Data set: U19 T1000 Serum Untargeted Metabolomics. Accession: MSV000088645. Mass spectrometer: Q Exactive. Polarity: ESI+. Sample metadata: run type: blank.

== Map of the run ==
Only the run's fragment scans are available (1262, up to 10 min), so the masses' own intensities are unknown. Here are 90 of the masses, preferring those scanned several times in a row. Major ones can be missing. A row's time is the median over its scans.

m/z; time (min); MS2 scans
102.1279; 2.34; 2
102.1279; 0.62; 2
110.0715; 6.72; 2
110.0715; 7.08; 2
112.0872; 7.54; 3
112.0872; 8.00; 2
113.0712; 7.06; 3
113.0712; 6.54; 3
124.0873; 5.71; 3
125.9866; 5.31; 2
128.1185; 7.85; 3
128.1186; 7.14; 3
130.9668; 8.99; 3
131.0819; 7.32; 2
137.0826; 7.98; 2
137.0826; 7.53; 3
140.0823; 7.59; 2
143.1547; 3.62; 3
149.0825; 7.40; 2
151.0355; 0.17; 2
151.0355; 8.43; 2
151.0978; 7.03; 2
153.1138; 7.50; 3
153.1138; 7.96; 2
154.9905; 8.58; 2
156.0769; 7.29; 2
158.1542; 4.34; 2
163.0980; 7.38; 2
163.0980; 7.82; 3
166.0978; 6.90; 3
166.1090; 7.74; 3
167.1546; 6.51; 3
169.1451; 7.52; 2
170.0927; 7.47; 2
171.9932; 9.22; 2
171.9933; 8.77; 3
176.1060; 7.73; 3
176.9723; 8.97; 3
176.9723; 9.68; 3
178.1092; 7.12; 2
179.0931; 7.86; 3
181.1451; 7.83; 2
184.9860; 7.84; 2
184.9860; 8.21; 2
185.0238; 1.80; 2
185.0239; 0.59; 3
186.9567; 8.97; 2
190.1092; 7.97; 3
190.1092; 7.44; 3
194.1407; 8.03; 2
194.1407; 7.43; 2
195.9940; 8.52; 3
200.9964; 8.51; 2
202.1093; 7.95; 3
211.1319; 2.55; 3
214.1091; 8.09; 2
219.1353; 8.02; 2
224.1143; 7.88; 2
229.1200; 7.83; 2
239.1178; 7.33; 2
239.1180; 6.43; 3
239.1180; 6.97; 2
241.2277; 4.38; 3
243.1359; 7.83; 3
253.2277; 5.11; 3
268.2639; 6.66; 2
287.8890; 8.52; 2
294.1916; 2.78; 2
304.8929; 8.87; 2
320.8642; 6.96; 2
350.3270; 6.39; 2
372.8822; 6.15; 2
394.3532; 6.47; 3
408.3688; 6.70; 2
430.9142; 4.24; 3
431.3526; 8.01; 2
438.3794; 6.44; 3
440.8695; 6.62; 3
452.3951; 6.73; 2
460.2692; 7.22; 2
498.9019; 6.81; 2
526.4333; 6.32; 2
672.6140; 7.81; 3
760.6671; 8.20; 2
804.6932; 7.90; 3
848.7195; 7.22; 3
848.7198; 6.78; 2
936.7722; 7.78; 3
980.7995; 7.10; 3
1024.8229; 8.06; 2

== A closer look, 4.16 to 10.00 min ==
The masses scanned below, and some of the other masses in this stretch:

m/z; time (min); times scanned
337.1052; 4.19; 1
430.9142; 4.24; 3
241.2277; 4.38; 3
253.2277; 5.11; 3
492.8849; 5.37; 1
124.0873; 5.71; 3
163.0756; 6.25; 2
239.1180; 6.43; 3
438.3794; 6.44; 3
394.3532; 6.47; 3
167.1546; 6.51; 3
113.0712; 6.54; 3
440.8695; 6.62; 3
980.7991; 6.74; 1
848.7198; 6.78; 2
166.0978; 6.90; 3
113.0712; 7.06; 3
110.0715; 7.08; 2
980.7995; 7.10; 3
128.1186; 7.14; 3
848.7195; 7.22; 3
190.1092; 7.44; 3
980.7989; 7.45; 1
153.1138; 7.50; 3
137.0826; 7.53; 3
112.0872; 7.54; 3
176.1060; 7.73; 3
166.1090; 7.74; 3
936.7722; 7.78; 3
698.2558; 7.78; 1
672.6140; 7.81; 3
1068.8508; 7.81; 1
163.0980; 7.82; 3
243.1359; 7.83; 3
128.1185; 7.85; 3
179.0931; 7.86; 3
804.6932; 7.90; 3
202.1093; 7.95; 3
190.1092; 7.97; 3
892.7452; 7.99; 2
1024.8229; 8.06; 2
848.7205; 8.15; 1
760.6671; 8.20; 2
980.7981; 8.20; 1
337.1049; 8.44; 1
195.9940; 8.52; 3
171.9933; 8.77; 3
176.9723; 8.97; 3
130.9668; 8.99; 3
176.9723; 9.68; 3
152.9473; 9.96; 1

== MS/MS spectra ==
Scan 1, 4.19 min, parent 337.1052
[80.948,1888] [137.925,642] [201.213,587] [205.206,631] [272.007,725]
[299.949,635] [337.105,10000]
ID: Ion formula probably C18H18NaO5+. This ion alone may not settle the call.

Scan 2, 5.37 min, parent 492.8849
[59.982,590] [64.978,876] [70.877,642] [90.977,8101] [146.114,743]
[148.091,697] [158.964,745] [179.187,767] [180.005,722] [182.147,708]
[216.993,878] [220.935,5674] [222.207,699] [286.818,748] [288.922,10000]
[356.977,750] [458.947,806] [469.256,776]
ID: Reads as inorganic or metal-containing ion.

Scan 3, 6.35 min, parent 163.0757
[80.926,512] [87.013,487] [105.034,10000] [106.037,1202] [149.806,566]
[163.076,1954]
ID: Likely formula C10H10O2 ([M+H]+, ion C10H11O2+).
Peak assignments: 163.076 C10H11O2+ precursor; 105.034 C7H5O+ (loss of C3H6O)
Chance of each structure for C10H10O2 [M+H]+: Allyl benzoate, C=CCOC(=O)c1ccccc1 (25%); 1-hexa-1,3,5-triynoxybutan-2-ol, C#CC#CC#COCC(O)CC (17%); 1-(7-methoxycyclohepta-1,3,4,6-tetraen-1-yl)ethanone, COC1=CC=C=CC=C1C(C)=O (17%); other (41%)

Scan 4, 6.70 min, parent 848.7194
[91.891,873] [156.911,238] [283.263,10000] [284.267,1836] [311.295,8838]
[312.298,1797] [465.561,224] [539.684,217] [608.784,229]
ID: Tentatively CCCCCCCCCCCCCCCCCC(=O)OCCOCCOCCOCCOCCOCCOCCOC(=O)CCCCCCCCCCCCCCC or a related isomer (C48H94O10, [M+NH4]+).
Peak assignments: 311.295 C20H39O2+; 283.263 C18H35O2+

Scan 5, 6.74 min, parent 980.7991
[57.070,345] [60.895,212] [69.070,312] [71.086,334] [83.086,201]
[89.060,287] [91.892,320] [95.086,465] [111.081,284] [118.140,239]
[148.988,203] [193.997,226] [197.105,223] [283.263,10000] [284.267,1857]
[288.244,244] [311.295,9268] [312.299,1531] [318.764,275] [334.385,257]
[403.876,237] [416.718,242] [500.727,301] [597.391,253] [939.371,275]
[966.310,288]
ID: Tentatively CCCCCCCCCCCCCCCCCC(=O)OCCOCCOCCOCCOCCOCCOCCOCCOCCOCCOC(=O)CCCCCCCCCCCCCCC or a related isomer (C54H106O13, [M+NH4]+). Class: Glycerolipids.
Peak assignments: 311.295 C20H39O2+; 283.263 C18H35O2+; 95.086 C7H11+

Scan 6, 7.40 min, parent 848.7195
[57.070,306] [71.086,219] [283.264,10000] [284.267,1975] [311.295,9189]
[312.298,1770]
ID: Tentatively CCCCCCCCCCCCCCCCCC(=O)OCCOCCOCCOCCOCCOCCOCCOC(=O)CCCCCCCCCCCCCCC or a related isomer (C48H94O10, [M+NH4]+).
Peak assignments: 311.295 C20H39O2+; 283.264 C18H35O2+

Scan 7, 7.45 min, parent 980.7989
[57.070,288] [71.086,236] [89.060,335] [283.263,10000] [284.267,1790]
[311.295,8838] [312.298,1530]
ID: Tentatively CCCCCCCCCCCCCCCCCC(=O)OCCOCCOCCOCCOCCOCCOCCOCCOCCOCCOC(=O)CCCCCCCCCCCCCCC or a related isomer (C54H106O13, [M+NH4]+). Class: Glycerolipids.
Peak assignments: 311.295 C20H39O2+; 283.263 C18H35O2+

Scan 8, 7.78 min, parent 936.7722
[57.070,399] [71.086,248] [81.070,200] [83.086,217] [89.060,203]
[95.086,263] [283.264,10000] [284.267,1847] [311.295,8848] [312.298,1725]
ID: [M+NH4]+ of C52H102O12; probably CCCCCCCCCCCCCCCCCC(=O)OCCOCCOCCOCCOCCOCCOCCOCCOCCOC(=O)CCCCCCCCCCCCCCC or a near isomer. Class: Glycerolipids.
Peak assignments: 311.295 C20H39O2+; 283.264 C18H35O2+

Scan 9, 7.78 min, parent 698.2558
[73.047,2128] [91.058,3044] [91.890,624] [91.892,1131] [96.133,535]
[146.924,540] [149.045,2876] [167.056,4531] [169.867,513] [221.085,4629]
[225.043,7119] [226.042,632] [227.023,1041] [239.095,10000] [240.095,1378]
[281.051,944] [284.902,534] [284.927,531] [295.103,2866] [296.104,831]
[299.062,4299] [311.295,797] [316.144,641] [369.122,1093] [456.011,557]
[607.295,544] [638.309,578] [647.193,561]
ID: Reads as siloxane background ion.

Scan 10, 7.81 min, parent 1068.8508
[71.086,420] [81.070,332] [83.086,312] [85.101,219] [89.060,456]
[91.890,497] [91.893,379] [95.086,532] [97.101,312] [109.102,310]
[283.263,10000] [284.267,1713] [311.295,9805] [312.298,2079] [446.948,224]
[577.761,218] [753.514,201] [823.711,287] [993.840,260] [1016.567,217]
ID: [M+NH4]+ of C58H114O15; probably CCCCCCCCCCCCCCCCCC(=O)OCCOCCOCCOCCOCCOCCOCCOCCOCCOCCOCCOCCOC(=O)CCCCCCCCCCCCCCC or a near isomer.
Peak assignments: 311.295 C20H39O2+; 283.263 C18H35O2+; 95.086 C7H11+; 71.086 C5H11+

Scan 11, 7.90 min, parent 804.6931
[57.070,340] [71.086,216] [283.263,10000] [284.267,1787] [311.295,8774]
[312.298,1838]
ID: [M+NH4]+ of C46H90O9; probably CCCCCCCCCCCCCCCCCC(=O)OCCOCCOCCOCCOCCOCCOC(=O)CCCCCCCCCCCCCCC or a near isomer.
Peak assignments: 311.295 C20H39O2+; 283.263 C18H35O2+

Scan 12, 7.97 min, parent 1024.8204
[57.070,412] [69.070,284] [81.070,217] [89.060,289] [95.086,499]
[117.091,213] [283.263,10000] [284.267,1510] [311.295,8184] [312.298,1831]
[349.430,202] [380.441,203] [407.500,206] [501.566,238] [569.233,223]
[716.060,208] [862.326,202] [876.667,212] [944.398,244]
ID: Tentatively CCCCCCCCCCCCCCCCCC(=O)OCCOCCOCCOCCOCCOCCOCCOCCOCCOCCOCCOC(=O)CCCCCCCCCCCCCCC or a related isomer (C56H110O14, [M+NH4]+).
Peak assignments: 311.295 C20H39O2+; 283.263 C18H35O2+; 95.086 C7H11+; 57.070 C4H9+

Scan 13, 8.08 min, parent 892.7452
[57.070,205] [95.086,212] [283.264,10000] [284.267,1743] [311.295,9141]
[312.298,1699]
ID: [M+NH4]+ of C50H98O11; probably CCCCCCCCCCCCCCCCCC(=O)OCCOCCOCCOCCOCCOCCOCCOCCOC(=O)CCCCCCCCCCCCCCC or a near isomer. Class: Glycerolipids.
Peak assignments: 311.295 C20H39O2+; 283.264 C18H35O2+

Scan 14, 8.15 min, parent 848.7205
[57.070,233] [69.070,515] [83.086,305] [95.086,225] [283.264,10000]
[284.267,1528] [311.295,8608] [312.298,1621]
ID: Tentatively CCCCCCCCCCCCCCCCCC(=O)OCCOCCOCCOCCOCCOCCOCCOC(=O)CCCCCCCCCCCCCCC or a related isomer (C48H94O10, [M+NH4]+). Class: Glycerolipids.
Peak assignments: 311.295 C20H39O2+; 283.264 C18H35O2+; 69.070 C5H9+
Chance of each structure for C48H94O10 [M+NH4]+: CCCCCCCCCCCCCCCCCC(=O)OCCOCCOCCOCCOCCOCCOCCOC(=O)CCCCCCCCCCCCCCC (44%); other (56%)

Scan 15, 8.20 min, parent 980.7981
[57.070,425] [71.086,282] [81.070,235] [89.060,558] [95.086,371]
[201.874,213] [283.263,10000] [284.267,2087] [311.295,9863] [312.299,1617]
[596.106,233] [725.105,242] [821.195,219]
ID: Tentatively CCCCCCCCCCCCCCCCCC(=O)OCCOCCOCCOCCOCCOCCOCCOCCOCCOCCOC(=O)CCCCCCCCCCCCCCC or a related isomer (C54H106O13, [M+NH4]+). Class: Glycerolipids.
Peak assignments: 311.295 C20H39O2+; 283.263 C18H35O2+; 57.070 C4H9+
Chance of each structure for C54H106O13 [M+NH4]+: CCCCCCCCCCCCCCCCCC(=O)OCCOCCOCCOCCOCCOCCOCCOCCOCCOCCOC(=O)CCCCCCCCCCCCCCC (40%); other (60%)

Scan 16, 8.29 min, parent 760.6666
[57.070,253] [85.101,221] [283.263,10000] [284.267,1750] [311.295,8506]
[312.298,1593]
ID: [M+NH4]+ of C44H86O8; probably CCCCCCCCCCCCCCCCCC(=O)OCCOCCOCCOCCOCCOC(=O)CCCCCCCCCCCCCCC or a near isomer. Class: Glycerolipids.
Peak assignments: 311.295 C20H39O2+; 283.263 C18H35O2+

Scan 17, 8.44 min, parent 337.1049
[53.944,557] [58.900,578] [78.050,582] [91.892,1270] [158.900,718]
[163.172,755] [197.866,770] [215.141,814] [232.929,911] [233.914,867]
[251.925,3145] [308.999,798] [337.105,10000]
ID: Composition C18H18NaO5+; not identified further. This ion alone may not settle the call.

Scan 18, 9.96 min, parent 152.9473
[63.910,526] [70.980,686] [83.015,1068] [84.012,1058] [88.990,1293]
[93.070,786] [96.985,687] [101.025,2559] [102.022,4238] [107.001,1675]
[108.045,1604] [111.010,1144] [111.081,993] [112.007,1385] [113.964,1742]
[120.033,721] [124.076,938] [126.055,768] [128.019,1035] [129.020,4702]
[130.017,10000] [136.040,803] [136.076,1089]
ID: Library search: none. No confident formula.

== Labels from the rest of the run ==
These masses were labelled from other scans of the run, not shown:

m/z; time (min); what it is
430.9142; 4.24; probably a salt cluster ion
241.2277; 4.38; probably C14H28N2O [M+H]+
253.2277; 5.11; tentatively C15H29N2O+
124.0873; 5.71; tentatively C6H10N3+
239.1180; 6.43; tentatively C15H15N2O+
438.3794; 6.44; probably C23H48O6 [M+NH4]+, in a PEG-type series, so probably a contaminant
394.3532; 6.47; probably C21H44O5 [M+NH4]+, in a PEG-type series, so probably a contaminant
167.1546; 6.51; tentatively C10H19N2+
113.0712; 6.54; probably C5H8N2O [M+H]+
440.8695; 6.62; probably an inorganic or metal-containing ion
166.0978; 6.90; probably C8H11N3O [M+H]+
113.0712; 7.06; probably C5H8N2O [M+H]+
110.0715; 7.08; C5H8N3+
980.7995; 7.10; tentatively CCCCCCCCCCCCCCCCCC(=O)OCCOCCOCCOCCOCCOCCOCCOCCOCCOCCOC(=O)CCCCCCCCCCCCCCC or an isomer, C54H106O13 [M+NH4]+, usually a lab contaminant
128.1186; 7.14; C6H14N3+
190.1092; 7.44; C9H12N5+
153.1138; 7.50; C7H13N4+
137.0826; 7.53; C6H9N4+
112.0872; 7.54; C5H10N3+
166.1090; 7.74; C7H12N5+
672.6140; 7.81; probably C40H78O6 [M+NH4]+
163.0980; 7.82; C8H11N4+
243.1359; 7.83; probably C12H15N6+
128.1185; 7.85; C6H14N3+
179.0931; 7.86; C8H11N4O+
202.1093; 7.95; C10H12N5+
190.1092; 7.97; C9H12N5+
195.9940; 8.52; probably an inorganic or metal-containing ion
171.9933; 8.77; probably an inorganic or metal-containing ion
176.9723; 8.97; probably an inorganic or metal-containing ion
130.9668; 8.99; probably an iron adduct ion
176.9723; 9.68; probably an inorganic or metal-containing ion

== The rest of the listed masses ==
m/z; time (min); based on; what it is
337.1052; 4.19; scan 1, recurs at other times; tentatively C18H18NaO5+ (perhaps background, or a peak's tail)
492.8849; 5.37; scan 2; probably an inorganic or metal-containing ion
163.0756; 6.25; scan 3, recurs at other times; probably C10H10O2 [M+H]+ (perhaps background, or a peak's tail)
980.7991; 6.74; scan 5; tentatively CCCCCCCCCCCCCCCCCC(=O)OCCOCCOCCOCCOCCOCCOCCOCCOCCOCCOC(=O)CCCCCCCCCCCCCCC or an isomer, C54H106O13 [M+NH4]+, usually a lab contaminant
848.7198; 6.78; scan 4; tentatively CCCCCCCCCCCCCCCCCC(=O)OCCOCCOCCOCCOCCOCCOCCOC(=O)CCCCCCCCCCCCCCC or an isomer, C48H94O10 [M+NH4]+, usually a lab contaminant
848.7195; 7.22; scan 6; tentatively CCCCCCCCCCCCCCCCCC(=O)OCCOCCOCCOCCOCCOCCOCCOC(=O)CCCCCCCCCCCCCCC or an isomer, C48H94O10 [M+NH4]+, usually a lab contaminant
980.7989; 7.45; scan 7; tentatively CCCCCCCCCCCCCCCCCC(=O)OCCOCCOCCOCCOCCOCCOCCOCCOCCOCCOC(=O)CCCCCCCCCCCCCCC or an isomer, C54H106O13 [M+NH4]+, usually a lab contaminant
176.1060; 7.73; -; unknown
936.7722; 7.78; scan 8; likely CCCCCCCCCCCCCCCCCC(=O)OCCOCCOCCOCCOCCOCCOCCOCCOCCOC(=O)CCCCCCCCCCCCCCC or an isomer, C52H102O12 [M+NH4]+, usually a lab contaminant
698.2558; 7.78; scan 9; probably a siloxane background ion
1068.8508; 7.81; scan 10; likely CCCCCCCCCCCCCCCCCC(=O)OCCOCCOCCOCCOCCOCCOCCOCCOCCOCCOCCOCCOC(=O)CCCCCCCCCCCCCCC or an isomer, C58H114O15 [M+NH4]+, usually a lab contaminant
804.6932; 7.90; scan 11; likely CCCCCCCCCCCCCCCCCC(=O)OCCOCCOCCOCCOCCOCCOC(=O)CCCCCCCCCCCCCCC or an isomer, C46H90O9 [M+NH4]+, usually a lab contaminant
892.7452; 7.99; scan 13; likely CCCCCCCCCCCCCCCCCC(=O)OCCOCCOCCOCCOCCOCCOCCOCCOC(=O)CCCCCCCCCCCCCCC or an isomer, C50H98O11 [M+NH4]+, usually a lab contaminant
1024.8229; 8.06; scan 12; tentatively CCCCCCCCCCCCCCCCCC(=O)OCCOCCOCCOCCOCCOCCOCCOCCOCCOCCOCCOC(=O)CCCCCCCCCCCCCCC or an isomer, C56H110O14 [M+NH4]+, usually a lab contaminant
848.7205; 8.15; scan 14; tentatively CCCCCCCCCCCCCCCCCC(=O)OCCOCCOCCOCCOCCOCCOCCOC(=O)CCCCCCCCCCCCCCC or an isomer, C48H94O10 [M+NH4]+, usually a lab contaminant
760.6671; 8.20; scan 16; likely CCCCCCCCCCCCCCCCCC(=O)OCCOCCOCCOCCOCCOC(=O)CCCCCCCCCCCCCCC or an isomer, C44H86O8 [M+NH4]+, usually a lab contaminant
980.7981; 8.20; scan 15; tentatively CCCCCCCCCCCCCCCCCC(=O)OCCOCCOCCOCCOCCOCCOCCOCCOCCOCCOC(=O)CCCCCCCCCCCCCCC or an isomer, C54H106O13 [M+NH4]+, usually a lab contaminant
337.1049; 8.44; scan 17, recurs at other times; probably C18H18NaO5+ (perhaps background, or a peak's tail)
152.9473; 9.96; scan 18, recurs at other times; unknown (perhaps background, or a peak's tail)